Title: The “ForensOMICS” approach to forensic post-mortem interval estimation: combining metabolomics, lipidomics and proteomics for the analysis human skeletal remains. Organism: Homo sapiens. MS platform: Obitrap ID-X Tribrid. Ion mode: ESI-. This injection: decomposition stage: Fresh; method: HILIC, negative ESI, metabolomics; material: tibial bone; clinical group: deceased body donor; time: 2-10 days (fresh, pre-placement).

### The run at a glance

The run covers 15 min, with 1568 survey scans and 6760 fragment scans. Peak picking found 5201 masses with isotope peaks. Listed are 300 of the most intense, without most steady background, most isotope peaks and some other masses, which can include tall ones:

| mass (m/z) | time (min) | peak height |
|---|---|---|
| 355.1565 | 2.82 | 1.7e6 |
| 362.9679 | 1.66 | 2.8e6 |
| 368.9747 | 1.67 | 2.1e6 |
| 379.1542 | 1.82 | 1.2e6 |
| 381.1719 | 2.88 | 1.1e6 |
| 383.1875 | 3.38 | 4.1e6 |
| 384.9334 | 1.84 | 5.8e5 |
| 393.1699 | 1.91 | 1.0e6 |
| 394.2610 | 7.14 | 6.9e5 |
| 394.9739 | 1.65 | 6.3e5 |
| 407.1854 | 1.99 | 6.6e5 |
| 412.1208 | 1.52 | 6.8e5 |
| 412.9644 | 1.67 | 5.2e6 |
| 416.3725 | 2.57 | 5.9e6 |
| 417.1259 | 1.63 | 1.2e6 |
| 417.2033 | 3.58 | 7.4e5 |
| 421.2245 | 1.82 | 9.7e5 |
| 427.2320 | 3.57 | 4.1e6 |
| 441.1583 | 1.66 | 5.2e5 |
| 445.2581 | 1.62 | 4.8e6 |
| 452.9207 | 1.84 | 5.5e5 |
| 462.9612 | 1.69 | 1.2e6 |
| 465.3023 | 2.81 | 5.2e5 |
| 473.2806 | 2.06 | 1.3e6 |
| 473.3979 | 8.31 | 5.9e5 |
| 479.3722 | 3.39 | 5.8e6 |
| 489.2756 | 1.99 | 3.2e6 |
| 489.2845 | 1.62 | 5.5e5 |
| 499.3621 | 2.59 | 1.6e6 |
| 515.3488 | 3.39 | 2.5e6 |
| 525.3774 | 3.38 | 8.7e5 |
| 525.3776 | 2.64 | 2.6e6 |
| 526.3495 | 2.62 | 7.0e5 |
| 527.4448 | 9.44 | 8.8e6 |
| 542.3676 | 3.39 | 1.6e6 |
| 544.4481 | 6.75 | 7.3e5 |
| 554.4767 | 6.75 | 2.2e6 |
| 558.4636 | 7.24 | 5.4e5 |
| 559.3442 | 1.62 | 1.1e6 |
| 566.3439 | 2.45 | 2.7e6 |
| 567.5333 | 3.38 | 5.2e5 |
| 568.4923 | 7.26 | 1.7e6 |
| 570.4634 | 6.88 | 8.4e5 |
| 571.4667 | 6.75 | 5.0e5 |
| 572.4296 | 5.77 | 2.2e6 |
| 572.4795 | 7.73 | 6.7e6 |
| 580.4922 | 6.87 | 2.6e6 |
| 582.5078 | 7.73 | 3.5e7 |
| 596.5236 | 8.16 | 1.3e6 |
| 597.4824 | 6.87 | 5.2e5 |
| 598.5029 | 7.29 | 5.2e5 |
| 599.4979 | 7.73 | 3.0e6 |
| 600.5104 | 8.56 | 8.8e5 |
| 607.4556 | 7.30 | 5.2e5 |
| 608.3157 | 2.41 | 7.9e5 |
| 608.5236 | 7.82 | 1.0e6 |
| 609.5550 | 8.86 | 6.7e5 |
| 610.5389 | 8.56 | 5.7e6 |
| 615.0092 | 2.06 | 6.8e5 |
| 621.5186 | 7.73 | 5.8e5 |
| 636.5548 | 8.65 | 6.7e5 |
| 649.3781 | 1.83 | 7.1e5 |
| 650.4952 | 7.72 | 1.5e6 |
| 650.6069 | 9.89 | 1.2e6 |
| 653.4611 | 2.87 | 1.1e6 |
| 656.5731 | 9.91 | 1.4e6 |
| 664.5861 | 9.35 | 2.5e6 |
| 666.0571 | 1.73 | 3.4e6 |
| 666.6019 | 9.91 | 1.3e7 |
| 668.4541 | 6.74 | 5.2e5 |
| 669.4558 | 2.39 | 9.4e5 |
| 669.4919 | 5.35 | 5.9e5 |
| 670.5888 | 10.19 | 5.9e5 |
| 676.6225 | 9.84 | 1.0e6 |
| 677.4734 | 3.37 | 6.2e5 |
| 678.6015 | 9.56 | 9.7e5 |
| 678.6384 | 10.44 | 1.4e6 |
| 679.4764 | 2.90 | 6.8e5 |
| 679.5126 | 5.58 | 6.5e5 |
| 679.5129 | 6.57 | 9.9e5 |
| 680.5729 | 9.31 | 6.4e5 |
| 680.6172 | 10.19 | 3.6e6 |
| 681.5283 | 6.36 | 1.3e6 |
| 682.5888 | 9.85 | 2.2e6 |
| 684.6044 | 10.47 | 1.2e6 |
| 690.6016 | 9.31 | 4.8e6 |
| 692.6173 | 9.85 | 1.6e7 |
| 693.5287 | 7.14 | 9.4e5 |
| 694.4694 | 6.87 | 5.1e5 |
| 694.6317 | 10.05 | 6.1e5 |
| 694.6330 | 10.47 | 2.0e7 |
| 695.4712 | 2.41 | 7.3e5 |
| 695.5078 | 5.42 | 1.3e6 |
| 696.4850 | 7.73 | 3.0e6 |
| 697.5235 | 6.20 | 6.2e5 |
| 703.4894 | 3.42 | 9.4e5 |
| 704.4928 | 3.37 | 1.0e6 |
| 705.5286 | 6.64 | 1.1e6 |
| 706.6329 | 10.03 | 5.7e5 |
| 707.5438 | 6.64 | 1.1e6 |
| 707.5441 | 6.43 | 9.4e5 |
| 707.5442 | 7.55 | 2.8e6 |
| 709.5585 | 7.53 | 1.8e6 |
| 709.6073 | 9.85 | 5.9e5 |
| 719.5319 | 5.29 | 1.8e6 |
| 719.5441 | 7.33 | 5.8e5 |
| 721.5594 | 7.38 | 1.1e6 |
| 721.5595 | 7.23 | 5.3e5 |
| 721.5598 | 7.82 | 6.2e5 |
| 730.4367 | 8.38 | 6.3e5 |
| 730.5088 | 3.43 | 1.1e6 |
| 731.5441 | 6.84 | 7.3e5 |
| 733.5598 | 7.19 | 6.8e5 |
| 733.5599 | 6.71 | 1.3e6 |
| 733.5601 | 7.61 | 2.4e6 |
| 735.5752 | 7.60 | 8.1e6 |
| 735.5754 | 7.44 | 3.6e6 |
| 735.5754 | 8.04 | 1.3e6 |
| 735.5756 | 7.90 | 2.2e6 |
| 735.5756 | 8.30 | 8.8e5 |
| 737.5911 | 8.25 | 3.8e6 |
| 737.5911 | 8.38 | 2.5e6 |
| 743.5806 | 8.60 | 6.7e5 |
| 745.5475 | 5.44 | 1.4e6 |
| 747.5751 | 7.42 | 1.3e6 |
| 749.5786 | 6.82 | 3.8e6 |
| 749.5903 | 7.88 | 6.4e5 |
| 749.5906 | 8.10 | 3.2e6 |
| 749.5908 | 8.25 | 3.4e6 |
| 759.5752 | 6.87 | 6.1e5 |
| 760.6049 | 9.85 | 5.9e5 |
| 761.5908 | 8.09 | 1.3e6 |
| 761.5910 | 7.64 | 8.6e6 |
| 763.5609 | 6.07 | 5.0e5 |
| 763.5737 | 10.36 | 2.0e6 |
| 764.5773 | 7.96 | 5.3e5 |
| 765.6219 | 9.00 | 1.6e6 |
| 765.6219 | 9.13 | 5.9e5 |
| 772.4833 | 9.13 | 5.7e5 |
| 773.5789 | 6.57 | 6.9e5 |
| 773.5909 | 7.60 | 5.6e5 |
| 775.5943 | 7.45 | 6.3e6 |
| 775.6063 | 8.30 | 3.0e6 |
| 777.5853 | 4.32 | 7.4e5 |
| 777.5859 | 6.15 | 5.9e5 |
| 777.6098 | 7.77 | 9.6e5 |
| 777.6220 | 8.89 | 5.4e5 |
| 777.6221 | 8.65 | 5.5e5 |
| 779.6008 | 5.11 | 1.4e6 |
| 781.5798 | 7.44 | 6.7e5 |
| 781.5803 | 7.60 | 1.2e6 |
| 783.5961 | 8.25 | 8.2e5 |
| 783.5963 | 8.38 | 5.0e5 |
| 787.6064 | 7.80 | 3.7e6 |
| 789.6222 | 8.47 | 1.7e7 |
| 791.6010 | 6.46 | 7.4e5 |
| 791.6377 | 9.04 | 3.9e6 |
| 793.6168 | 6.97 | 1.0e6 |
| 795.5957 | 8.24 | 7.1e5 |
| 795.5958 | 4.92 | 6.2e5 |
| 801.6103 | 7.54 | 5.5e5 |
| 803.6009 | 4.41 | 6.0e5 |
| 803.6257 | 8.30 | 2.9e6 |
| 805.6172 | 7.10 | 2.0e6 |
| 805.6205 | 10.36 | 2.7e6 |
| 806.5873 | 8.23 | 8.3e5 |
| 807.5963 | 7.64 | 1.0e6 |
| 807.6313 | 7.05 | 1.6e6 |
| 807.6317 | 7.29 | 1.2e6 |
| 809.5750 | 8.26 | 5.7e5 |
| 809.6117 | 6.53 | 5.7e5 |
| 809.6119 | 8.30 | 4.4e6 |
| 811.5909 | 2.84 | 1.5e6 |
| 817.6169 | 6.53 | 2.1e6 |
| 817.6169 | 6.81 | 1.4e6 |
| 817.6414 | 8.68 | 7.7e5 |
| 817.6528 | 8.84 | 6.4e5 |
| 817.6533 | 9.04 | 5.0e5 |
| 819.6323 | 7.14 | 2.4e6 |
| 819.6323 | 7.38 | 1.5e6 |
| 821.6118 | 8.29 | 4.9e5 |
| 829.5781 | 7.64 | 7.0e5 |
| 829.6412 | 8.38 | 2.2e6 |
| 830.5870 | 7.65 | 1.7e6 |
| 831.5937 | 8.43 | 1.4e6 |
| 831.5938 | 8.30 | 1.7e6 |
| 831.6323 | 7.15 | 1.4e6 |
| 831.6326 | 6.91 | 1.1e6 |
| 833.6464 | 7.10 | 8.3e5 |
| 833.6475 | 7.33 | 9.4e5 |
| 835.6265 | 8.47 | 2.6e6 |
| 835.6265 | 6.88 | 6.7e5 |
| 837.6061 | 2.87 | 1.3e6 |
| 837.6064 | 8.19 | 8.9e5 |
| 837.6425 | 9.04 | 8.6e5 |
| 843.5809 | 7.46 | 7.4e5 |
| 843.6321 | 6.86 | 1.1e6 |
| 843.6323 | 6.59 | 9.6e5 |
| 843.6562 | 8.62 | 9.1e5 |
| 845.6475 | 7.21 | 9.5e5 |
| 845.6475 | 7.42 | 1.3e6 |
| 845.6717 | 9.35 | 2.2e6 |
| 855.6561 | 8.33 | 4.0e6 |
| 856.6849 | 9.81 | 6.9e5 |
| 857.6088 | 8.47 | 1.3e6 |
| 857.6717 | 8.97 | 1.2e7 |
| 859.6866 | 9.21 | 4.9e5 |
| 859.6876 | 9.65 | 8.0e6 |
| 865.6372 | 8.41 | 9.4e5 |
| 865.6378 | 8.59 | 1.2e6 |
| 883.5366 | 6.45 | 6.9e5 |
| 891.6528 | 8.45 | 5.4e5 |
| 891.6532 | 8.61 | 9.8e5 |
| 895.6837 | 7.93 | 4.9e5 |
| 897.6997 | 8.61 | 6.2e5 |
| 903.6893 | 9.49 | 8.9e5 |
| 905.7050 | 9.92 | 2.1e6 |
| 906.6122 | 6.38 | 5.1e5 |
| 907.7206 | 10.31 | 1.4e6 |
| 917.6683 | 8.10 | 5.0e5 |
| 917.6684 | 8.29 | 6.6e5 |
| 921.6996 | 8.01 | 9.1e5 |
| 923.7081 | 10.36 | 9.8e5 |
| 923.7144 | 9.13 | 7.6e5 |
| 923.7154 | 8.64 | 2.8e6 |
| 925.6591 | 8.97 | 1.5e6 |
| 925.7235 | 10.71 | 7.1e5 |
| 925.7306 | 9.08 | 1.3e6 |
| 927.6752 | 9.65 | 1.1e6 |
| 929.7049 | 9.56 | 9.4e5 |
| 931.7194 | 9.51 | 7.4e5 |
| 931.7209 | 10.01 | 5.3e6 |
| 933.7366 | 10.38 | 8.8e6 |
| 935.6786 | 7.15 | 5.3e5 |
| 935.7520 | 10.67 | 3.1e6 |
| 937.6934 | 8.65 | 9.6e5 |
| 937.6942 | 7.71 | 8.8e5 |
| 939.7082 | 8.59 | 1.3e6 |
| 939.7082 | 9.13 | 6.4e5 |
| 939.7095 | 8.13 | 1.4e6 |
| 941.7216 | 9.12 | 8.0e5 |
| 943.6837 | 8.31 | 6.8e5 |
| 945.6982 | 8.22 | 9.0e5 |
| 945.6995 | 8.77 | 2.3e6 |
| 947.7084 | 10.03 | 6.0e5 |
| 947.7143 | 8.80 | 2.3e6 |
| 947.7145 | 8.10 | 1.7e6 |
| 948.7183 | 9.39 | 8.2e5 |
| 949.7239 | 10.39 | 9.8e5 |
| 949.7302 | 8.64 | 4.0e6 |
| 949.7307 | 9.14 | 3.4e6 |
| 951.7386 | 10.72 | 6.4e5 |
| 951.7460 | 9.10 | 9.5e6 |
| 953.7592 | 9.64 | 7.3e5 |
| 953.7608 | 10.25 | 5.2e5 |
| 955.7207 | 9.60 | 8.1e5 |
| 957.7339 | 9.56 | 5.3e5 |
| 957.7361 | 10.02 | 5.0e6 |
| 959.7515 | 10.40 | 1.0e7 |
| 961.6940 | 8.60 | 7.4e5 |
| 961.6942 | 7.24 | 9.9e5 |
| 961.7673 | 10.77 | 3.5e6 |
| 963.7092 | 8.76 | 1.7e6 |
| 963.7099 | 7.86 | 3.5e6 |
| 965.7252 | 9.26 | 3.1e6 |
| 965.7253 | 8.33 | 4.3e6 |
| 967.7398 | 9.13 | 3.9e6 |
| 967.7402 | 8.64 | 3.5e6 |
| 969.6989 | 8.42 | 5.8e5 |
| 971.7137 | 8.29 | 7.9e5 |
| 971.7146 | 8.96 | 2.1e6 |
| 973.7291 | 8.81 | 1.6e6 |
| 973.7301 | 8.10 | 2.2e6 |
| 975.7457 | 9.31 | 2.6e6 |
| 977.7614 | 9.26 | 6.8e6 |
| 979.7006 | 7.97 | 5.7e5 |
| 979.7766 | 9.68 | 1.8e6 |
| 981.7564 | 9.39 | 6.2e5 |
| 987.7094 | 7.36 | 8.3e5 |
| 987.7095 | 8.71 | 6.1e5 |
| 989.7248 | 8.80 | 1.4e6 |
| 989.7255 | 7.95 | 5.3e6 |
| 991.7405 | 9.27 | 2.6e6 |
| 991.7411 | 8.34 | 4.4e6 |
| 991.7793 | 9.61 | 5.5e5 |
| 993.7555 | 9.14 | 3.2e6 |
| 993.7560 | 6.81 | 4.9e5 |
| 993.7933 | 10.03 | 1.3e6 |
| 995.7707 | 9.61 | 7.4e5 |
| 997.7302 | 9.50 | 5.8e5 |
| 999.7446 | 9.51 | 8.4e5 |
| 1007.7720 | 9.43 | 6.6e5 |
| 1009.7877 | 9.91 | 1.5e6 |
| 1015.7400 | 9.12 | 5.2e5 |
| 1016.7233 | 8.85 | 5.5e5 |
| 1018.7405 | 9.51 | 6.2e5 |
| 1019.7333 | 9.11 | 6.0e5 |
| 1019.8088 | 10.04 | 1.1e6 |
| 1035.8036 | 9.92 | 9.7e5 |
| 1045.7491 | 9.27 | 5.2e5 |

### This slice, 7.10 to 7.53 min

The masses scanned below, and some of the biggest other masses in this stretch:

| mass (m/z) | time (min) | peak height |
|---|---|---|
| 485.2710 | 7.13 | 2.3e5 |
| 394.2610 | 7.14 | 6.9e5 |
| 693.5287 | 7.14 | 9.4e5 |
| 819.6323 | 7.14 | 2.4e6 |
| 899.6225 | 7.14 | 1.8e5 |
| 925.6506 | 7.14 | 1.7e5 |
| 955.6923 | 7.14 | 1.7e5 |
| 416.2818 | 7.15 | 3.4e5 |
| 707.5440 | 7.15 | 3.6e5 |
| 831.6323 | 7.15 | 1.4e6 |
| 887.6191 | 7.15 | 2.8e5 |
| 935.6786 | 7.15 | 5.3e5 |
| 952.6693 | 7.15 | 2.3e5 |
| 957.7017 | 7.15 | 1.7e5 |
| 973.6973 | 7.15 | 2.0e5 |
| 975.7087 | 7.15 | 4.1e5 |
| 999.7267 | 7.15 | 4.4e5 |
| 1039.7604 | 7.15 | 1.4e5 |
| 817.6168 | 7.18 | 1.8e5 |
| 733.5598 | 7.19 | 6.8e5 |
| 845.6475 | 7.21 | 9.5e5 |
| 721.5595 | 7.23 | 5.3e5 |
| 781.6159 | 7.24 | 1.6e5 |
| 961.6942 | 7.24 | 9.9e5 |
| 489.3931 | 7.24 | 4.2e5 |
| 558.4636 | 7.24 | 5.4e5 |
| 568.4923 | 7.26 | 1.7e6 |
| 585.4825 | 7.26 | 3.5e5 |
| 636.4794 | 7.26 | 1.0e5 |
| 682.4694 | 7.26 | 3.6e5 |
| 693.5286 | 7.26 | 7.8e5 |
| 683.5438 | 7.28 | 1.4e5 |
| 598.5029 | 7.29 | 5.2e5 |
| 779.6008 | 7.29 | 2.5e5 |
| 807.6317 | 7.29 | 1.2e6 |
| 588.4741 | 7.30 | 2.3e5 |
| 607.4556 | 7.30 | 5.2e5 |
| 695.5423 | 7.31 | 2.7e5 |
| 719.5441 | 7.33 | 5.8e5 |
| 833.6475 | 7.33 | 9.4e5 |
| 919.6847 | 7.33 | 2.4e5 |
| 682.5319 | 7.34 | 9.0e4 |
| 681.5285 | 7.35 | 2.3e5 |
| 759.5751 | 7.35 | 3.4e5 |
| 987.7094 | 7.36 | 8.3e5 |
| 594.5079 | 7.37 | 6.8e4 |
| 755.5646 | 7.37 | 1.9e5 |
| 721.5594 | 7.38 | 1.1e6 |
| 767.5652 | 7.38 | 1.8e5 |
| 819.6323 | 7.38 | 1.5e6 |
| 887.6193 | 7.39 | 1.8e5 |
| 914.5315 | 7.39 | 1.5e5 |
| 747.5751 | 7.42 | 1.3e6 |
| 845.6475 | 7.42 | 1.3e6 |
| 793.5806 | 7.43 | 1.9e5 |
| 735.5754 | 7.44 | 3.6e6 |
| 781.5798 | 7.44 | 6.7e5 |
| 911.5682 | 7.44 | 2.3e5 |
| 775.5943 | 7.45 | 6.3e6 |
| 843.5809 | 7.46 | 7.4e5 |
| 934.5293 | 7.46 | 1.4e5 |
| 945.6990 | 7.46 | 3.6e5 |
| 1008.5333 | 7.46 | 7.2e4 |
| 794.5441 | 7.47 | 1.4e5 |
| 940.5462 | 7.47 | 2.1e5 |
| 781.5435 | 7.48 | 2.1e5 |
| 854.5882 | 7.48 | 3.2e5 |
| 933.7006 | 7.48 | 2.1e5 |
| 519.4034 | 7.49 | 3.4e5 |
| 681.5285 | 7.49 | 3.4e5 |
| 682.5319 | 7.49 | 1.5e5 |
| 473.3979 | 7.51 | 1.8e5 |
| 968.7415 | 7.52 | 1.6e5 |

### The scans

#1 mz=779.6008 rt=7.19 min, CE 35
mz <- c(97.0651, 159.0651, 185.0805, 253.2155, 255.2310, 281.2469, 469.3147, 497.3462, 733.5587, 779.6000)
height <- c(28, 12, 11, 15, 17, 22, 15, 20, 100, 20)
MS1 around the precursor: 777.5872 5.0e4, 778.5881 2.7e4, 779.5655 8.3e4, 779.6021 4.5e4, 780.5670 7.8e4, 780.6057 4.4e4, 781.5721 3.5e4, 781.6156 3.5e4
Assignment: Tentative composition C46H83O9-. The spectrum may be mixed.
Peak formulas, by exact mass: 97.0651 C6H9O- | 159.0651 C7H11O4- | 185.0805 C9H13O4- | 253.2155 C16H29O2- | 255.2310 C16H31O2- | 281.2469 C18H33O2- | 469.3147 C26H45O7- | 497.3462 C28H49O7- | 733.5587 C44H77O8- | 779.6000 C46H83O9- precursor

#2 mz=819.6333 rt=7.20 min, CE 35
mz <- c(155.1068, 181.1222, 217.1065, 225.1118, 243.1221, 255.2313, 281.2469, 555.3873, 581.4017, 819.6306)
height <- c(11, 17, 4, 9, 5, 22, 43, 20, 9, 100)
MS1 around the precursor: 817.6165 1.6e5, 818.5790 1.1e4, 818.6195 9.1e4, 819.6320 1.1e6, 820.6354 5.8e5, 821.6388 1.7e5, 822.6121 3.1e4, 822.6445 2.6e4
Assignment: Tentative composition C49H87O9-.
Peak formulas, by exact mass: 155.1068 C9H15O2- | 181.1222 C11H17O2- | 217.1065 C10H17O5- | 225.1118 C12H17O4- | 243.1221 C12H19O5- | 255.2313 C16H31O2- | 281.2469 C18H33O2- | 555.3873 C31H55O8- | 581.4017 C33H57O8- | 819.6306 C49H87O9- precursor

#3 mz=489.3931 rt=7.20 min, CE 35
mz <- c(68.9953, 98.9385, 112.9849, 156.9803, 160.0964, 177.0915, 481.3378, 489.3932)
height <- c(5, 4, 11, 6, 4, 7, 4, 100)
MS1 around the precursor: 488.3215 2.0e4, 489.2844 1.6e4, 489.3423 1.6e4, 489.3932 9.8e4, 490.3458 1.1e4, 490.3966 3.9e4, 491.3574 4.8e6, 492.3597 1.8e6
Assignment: Ion formula C31H53O4-; adduct and structure open. A better scan would help confirm this.

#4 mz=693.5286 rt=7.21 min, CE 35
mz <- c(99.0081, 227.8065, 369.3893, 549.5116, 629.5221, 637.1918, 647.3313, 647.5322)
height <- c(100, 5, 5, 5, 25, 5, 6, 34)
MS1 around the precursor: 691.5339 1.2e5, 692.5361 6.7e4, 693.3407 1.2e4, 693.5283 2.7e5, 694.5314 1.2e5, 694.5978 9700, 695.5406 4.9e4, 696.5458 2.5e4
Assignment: Likely formula C41H74O8 ([M-H]-, ion C41H73O8-). A better scan would help confirm this. (p = 0.86).
Peak formulas, by exact mass: 99.0081 C4H3O3-

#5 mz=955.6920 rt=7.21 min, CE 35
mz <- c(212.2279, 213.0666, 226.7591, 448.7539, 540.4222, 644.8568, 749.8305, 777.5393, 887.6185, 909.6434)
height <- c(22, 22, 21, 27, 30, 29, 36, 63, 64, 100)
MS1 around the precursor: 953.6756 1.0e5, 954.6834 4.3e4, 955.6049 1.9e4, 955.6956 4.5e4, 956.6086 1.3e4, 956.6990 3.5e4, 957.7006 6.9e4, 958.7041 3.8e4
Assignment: Mass differences fit C2H6O to 909.6434.

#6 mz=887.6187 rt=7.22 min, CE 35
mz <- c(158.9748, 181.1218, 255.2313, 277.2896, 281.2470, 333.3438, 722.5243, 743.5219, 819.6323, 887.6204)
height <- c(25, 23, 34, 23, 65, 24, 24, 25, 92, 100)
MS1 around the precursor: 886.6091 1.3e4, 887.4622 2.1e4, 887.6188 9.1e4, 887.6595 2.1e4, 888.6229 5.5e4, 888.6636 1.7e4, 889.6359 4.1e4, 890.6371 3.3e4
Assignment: Tentative composition C50H88NaO11-.
Peak formulas, by exact mass: 255.2313 C16H31O2- | 277.2896 C20H37- | 887.6204 C50H88NaO11- precursor

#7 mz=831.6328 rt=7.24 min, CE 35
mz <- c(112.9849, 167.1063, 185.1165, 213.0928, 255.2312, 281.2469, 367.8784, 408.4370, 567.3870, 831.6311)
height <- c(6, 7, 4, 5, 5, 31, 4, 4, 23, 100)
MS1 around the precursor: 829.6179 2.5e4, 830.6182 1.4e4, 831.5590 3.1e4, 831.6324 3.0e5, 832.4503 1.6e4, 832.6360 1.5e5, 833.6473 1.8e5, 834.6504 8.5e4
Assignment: Tentative composition C50H87O9-.
Peak formulas, by exact mass: 167.1063 C10H15O2- | 185.1165 C10H17O3- | 213.0928 C14H13O2- | 255.2312 C16H31O2- | 281.2469 C18H33O2- | 567.3870 C32H55O8- | 831.6311 C50H87O9- precursor

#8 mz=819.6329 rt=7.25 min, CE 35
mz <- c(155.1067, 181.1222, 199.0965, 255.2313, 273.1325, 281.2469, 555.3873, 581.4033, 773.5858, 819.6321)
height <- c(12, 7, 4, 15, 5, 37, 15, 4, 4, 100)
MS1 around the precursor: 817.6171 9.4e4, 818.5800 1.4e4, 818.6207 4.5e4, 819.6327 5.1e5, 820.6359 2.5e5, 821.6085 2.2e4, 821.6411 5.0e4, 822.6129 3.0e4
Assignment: Tentative composition C49H87O9-.
Peak formulas, by exact mass: 155.1067 C9H15O2- | 181.1222 C11H17O2- | 199.0965 C10H15O4- | 255.2313 C16H31O2- | 273.1325 C13H21O6- | 281.2469 C18H33O2- | 555.3873 C31H55O8- | 581.4033 C33H57O8- | 773.5858 C47H81O8- | 819.6321 C49H87O9- precursor

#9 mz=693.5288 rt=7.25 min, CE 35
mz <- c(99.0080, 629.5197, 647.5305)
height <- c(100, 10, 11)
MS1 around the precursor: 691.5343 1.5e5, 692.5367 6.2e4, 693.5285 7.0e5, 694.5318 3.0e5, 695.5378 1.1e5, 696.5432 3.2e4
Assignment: Likely formula C41H74O8 ([M-H]-, ion C41H73O8-). A better scan would help confirm this. (p = 0.86).
Peak formulas, by exact mass: 99.0080 C4H3O3-

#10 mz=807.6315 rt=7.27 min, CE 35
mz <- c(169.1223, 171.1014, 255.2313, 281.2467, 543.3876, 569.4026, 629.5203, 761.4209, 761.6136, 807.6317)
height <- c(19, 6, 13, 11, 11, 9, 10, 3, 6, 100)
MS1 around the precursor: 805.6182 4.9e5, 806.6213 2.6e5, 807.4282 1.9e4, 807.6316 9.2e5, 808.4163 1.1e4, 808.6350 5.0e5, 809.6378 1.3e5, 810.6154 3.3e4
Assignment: Tentative composition C48H87O9-. (p = 0.55).
Peak formulas, by exact mass: 169.1223 C10H17O2- | 171.1014 C9H15O3- | 255.2313 C16H31O2- | 281.2467 C18H33O2- | 543.3876 C30H55O8- | 569.4026 C32H57O8- | 807.6317 C48H87O9- precursor

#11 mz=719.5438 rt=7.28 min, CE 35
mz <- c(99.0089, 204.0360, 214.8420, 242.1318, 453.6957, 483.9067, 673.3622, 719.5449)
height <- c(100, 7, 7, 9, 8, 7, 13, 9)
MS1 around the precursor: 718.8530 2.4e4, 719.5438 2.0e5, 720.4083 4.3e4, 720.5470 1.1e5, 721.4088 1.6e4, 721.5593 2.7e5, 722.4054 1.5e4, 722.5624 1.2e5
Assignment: Tentative composition C43H75O8-.
Peak formulas, by exact mass: 99.0089 C4H3O3- | 719.5449 C43H75O8- precursor

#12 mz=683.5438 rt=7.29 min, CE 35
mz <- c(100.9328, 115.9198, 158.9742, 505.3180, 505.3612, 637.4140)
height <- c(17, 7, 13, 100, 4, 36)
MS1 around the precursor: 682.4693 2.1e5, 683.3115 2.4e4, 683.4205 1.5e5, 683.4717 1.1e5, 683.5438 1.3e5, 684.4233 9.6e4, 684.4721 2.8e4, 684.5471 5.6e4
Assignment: Tentative composition C40H75O8-. Some main peaks are unassigned, so the spectrum may be mixed. The spectrum may be mixed.

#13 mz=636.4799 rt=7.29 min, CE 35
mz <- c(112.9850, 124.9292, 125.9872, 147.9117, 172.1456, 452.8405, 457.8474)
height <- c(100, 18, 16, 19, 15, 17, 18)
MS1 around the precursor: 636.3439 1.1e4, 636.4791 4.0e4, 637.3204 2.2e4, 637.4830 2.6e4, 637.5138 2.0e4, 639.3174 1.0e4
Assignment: Tentative composition C35H67NNaO7-. This ion alone may not settle the call. (p = 0.77).
Peak formulas, by exact mass: 112.9850 C2H2NaO4-

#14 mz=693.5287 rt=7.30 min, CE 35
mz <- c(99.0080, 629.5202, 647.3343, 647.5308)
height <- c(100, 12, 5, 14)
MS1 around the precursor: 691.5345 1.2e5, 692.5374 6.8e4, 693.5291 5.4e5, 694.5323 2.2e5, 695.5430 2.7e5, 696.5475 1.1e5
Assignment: Likely formula C41H74O8 ([M-H]-, ion C41H73O8-). A better scan would help confirm this. (p = 0.86).
Peak formulas, by exact mass: 99.0080 C4H3O3-

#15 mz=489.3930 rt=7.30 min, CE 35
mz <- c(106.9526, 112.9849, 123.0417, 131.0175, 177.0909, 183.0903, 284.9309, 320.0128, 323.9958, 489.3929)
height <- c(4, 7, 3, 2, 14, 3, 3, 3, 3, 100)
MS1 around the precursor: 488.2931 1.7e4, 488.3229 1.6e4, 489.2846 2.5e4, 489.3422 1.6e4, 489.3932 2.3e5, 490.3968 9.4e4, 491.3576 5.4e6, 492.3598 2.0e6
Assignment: Ion formula C31H53O4-; adduct and structure open. A better scan would help confirm this.

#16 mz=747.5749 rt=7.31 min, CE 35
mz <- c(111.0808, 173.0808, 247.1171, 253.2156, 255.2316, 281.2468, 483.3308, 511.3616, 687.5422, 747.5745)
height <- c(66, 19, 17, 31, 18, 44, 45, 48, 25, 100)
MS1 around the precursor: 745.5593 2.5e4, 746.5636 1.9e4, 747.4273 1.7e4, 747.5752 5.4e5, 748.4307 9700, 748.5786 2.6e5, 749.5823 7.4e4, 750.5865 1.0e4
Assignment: Likely formula C45H80O8 ([M-H]-, ion C45H79O8-). (p = 0.85). Likely class: Glycerolipids.
Peak formulas, by exact mass: 111.0808 C7H11O- | 173.0808 C8H13O4- | 247.1171 C11H19O6- | 253.2156 C16H29O2- | 255.2316 C16H31O2- | 281.2468 C18H33O2- | 483.3308 C27H47O7- | 511.3616 C29H51O7- | 747.5745 C45H79O8- precursor

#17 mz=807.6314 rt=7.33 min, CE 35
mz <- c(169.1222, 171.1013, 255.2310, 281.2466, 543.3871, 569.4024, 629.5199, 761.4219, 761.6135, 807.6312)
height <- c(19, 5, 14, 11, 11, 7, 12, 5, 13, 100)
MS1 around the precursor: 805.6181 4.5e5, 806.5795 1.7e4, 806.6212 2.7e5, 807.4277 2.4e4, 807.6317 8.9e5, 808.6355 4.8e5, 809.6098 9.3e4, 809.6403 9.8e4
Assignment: Tentative composition C48H87O9-. (p = 0.55).
Peak formulas, by exact mass: 169.1222 C10H17O2- | 171.1013 C9H15O3- | 255.2310 C16H31O2- | 281.2466 C18H33O2- | 543.3871 C30H55O8- | 569.4024 C32H57O8- | 807.6312 C48H87O9- precursor

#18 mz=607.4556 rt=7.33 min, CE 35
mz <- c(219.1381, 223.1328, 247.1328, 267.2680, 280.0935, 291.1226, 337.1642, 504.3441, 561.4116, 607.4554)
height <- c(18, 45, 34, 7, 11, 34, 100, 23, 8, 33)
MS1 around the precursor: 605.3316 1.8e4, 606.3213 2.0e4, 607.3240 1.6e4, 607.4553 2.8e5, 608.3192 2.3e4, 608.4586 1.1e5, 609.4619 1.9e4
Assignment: Likely formula C36H64O7 ([M-H]-, ion C36H63O7-). (p = 0.88).
Peak formulas, by exact mass: 219.1381 C14H19O2- | 223.1328 C13H19O3- | 247.1328 C15H19O3- | 267.2680 C18H35O- | 291.1226 C16H19O5- | 337.1642 C18H25O6- | 561.4116 C34H57O6- | 607.4554 C36H63O7- precursor

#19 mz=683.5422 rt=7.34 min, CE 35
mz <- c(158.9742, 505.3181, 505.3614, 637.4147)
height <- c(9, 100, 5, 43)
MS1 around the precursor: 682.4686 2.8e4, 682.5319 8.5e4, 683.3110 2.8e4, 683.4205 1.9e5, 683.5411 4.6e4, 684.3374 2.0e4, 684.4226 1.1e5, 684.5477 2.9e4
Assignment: Tentative composition C40H75O8-. Some main peaks are unassigned, so the spectrum may be mixed. The spectrum may be mixed.

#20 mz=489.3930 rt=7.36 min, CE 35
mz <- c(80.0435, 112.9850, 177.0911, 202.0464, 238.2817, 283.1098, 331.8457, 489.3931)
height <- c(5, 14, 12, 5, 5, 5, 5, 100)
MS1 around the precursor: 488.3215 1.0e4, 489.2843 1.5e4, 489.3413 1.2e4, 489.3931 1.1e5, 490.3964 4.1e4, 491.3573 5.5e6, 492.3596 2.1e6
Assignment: Ion formula C31H53O4-; adduct and structure open. A better scan would help confirm this.

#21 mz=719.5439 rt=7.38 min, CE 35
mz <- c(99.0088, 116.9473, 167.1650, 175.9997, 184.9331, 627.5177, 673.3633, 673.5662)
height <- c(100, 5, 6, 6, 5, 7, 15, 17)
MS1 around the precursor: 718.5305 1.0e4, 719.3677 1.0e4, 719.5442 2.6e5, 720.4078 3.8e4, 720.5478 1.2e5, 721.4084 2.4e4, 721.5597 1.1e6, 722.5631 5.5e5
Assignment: Tentative composition C43H75O8-.
Peak formulas, by exact mass: 99.0088 C4H3O3- | 627.5177 C37H71O7-

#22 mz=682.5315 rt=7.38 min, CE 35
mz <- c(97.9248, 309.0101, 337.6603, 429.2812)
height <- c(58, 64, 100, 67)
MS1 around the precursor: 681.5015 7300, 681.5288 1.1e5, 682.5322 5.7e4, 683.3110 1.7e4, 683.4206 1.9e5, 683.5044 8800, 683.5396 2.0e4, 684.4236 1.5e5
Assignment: Reads as inorganic or metal-containing ion. A better scan would help confirm this. (p = 0.78)

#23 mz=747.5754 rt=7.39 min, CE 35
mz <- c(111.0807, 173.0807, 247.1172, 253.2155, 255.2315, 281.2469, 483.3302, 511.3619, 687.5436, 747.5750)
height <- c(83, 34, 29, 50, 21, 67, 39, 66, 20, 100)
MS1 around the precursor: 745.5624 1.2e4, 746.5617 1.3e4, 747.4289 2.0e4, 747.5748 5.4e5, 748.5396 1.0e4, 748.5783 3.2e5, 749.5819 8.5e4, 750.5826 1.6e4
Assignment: Likely formula C45H80O8 ([M-H]-, ion C45H79O8-). (p = 0.89). Likely class: Glycerolipids.
Peak formulas, by exact mass: 111.0807 C7H11O- | 173.0807 C8H13O4- | 247.1172 C11H19O6- | 253.2155 C16H29O2- | 255.2315 C16H31O2- | 281.2469 C18H33O2- | 483.3302 C27H47O7- | 511.3619 C29H51O7- | 747.5750 C45H79O8- precursor

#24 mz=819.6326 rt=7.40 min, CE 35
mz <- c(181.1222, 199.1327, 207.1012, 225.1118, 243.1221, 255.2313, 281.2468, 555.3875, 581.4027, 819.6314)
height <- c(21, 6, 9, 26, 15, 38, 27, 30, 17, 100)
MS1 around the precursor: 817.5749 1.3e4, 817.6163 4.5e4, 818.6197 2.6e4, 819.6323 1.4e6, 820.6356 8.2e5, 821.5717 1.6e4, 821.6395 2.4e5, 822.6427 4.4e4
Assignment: Tentative composition C49H87O9-.
Peak formulas, by exact mass: 181.1222 C11H17O2- | 199.1327 C11H19O3- | 207.1012 C12H15O3- | 225.1118 C12H17O4- | 243.1221 C12H19O5- | 255.2313 C16H31O2- | 281.2468 C18H33O2- | 555.3875 C31H55O8- | 581.4027 C33H57O8- | 819.6314 C49H87O9- precursor

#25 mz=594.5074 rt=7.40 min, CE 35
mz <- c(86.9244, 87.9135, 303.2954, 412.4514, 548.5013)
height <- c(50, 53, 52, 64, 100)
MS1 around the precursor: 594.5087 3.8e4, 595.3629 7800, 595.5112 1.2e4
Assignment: Tentative composition C36H68NO5-. (p = 0.80).
Peak formulas, by exact mass: 412.4514 C27H58NO- | 548.5013 C35H66NO3-

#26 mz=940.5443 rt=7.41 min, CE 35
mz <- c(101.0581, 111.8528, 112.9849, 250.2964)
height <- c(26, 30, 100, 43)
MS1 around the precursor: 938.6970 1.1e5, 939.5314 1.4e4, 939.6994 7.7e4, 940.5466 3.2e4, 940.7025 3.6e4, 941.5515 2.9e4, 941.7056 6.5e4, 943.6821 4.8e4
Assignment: Likely formula C51H77NO12 ([M+HCOO]-, ion C52H78NO14-). Some main peaks are unassigned, so the spectrum may be mixed. The spectrum may be mixed.

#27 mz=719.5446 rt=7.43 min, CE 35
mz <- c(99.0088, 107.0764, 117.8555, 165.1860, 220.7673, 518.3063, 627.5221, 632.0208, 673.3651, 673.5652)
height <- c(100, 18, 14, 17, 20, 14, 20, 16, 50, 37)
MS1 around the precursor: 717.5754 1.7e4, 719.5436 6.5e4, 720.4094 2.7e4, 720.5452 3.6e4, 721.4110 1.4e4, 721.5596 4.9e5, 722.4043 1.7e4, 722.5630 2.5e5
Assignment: Tentative composition C43H75O8-. A better scan would help confirm this. Some main peaks are unassigned, so the spectrum may be mixed.

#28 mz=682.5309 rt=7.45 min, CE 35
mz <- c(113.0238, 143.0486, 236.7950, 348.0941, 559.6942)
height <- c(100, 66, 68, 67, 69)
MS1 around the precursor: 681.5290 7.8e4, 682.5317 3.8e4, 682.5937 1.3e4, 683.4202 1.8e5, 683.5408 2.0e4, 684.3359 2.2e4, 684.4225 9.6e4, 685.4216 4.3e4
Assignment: Reads as inorganic or metal-containing ion. A better scan would help confirm this. (p = 0.78)

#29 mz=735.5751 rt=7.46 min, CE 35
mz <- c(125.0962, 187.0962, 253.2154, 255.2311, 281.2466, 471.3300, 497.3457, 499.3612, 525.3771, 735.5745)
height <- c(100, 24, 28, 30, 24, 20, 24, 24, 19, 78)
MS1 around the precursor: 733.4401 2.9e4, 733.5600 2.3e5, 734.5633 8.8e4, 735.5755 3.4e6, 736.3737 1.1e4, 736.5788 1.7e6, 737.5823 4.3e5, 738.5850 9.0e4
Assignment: Likely formula C44H80O8 ([M-H]-, ion C44H79O8-). (p = 0.98).
Peak formulas, by exact mass: 125.0962 C8H13O- | 187.0962 C9H15O4- | 253.2154 C16H29O2- | 255.2311 C16H31O2- | 281.2466 C18H33O2- | 471.3300 C26H47O7- | 497.3457 C28H49O7- | 499.3612 C28H51O7- | 525.3771 C30H53O7- | 735.5745 C44H79O8- precursor

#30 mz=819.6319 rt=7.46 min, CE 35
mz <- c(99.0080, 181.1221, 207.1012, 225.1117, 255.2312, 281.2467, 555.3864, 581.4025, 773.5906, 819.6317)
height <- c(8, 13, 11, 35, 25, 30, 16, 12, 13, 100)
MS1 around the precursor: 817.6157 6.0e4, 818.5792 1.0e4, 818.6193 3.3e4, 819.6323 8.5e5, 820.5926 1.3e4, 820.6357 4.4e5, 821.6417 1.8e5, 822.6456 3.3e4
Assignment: Tentative composition C49H87O9-.
Peak formulas, by exact mass: 99.0080 C4H3O3- | 181.1221 C11H17O2- | 207.1012 C12H15O3- | 225.1117 C12H17O4- | 255.2312 C16H31O2- | 281.2467 C18H33O2- | 555.3864 C31H55O8- | 581.4025 C33H57O8- | 773.5906 C47H81O8- | 819.6317 C49H87O9- precursor

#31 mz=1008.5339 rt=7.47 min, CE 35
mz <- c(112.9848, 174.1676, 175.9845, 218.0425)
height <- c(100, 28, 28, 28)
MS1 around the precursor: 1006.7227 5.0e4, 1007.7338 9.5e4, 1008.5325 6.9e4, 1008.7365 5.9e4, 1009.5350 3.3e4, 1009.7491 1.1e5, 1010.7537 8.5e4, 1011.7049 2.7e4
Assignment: Appears at about the same time as scan 26, and together they fit one molecule, C51H77NO12, as [M+HCOO]- there and [M+HCOO+HCOONa]- here. The ion is then C53H79NNaO16-.
Peak formulas, by exact mass: 112.9848 C2H2NaO4- | 175.9845 C4H2NO7- | 218.0425 C9H9NNaO4-

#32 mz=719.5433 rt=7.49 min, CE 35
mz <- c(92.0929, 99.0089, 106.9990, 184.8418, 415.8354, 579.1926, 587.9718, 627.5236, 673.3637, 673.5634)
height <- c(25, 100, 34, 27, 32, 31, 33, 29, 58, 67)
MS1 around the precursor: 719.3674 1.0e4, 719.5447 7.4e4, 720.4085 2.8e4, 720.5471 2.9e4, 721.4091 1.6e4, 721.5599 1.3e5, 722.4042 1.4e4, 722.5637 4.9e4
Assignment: Tentative composition C43H75O8-.

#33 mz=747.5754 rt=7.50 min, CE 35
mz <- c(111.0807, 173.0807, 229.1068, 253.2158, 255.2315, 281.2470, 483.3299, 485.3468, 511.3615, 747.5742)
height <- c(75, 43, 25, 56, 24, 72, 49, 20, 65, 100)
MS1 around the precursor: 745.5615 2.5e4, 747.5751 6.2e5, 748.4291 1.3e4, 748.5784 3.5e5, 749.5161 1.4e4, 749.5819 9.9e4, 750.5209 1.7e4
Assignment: Likely formula C45H80O8 ([M-H]-, ion C45H79O8-). (p = 0.88). Likely class: Glycerolipids.
Peak formulas, by exact mass: 111.0807 C7H11O- | 173.0807 C8H13O4- | 229.1068 C11H17O5- | 253.2158 C16H29O2- | 255.2315 C16H31O2- | 281.2470 C18H33O2- | 483.3299 C27H47O7- | 485.3468 C27H49O7- | 511.3615 C29H51O7- | 747.5742 C45H79O8- precursor

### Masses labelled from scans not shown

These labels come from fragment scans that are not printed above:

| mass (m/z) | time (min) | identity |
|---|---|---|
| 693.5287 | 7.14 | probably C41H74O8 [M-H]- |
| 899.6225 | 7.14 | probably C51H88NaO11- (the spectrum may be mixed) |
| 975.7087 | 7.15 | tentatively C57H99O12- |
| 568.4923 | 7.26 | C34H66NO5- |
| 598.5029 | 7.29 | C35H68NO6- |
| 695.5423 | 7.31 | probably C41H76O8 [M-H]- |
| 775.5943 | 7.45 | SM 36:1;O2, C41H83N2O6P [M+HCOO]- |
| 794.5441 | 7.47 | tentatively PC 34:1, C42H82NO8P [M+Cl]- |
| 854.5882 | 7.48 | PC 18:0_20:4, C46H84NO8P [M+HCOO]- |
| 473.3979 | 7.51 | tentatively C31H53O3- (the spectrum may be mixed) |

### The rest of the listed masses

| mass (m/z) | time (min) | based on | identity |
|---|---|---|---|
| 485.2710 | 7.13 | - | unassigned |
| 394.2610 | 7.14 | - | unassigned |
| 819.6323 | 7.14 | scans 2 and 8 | tentatively C49H87O9- |
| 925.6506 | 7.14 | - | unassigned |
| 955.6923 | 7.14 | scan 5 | unassigned |
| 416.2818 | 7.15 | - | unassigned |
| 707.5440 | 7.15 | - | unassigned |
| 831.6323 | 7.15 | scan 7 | tentatively C50H87O9- |
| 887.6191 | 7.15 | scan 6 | tentatively C50H88NaO11- |
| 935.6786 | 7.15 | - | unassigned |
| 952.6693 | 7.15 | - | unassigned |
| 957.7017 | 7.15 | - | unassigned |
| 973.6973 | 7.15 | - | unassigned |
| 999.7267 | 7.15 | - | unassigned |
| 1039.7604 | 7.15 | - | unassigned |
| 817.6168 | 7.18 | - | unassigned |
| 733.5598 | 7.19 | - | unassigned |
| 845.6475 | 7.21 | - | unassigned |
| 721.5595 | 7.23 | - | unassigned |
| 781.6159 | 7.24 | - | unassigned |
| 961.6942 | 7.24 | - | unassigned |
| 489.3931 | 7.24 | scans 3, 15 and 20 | probably C31H53O4- |
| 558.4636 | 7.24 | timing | probably [M+Cl]- of the molecule that gives 568.4923 (C33H65NO3) |
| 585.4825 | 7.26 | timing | probably [M+NO3]- of the molecule that gives 568.4923 (C33H65NO3) |
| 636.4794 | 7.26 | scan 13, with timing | probably [M+HCOO+HCOONa]- of the molecule that gives 568.4923 (C33H65NO3) |
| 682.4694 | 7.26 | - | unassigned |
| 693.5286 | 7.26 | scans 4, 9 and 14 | probably C41H74O8 [M-H]- |
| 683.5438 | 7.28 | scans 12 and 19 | tentatively C40H75O8- (the spectrum may be mixed) |
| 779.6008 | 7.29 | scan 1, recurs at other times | tentatively C46H83O9- (the spectrum may be mixed) (perhaps background, or a peak's tail) |
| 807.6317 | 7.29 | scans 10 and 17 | tentatively C48H87O9- |
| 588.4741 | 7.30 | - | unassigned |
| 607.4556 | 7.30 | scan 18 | probably C36H64O7 [M-H]- |
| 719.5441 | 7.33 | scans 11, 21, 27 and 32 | tentatively C43H75O8- |
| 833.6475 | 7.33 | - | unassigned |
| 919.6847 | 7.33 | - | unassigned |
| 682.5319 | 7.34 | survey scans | probably an isotope peak of 681.5285 |
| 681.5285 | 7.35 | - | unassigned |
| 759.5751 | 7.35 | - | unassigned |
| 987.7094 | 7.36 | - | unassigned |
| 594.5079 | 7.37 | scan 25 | tentatively C36H68NO5- |
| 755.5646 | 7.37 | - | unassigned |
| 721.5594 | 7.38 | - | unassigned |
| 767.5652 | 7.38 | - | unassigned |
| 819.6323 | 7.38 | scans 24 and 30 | tentatively C49H87O9- |
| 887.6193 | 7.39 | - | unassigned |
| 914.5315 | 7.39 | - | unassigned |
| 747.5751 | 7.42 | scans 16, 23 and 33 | probably C45H80O8 [M-H]- |
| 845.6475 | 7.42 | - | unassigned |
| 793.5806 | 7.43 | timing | probably [M+HCOO]- of the molecule that gives 747.5751 (C45H80O8) |
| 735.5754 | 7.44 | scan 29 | probably C44H80O8 [M-H]- |
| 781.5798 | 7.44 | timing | probably [M+HCOO]- of the molecule that gives 735.5754 (C44H80O8) |
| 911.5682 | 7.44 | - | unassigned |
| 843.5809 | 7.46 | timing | probably [M+HCOO+HCOONa]- of the molecule that gives 775.5943 (SM 36:1;O2) |
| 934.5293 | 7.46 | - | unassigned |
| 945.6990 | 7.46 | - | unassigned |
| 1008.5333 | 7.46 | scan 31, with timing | probably [M+HCOO+HCOONa]- of the molecule that gives 940.5462 (C51H77NO12) |
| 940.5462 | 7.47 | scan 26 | probably C51H77NO12 [M+HCOO]- (the spectrum may be mixed) |
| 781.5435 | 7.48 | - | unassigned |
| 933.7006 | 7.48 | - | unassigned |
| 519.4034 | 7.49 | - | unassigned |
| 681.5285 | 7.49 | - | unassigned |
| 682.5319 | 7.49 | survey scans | probably an isotope peak of 681.5285 |
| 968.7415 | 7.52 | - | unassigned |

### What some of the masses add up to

- At 7.26 min, 4 masses probably come from one molecule, C33H65NO3: 568.4923 [M+HCOO]-, 558.4636 [M+Cl]-, 585.4825 [M+NO3]- and 636.4794 [M+HCOO+HCOONa]-.
- At 7.42 min, 2 masses probably come from one molecule, C45H80O8: 747.5751 [M-H]- and 793.5806 [M+HCOO]-.
- At 7.44 min, 2 masses probably come from one molecule, C44H80O8: 735.5754 [M-H]- and 781.5798 [M+HCOO]-.
- At 7.45 min, 2 masses probably come from one molecule, SM 36:1;O2 (C41H83N2O6P): 775.5943 [M+HCOO]- and 843.5809 [M+HCOO+HCOONa]-.
- At 7.47 min, 2 masses probably come from one molecule, C51H77NO12: 940.5462 [M+HCOO]- and 1008.5333 [M+HCOO+HCOONa]-.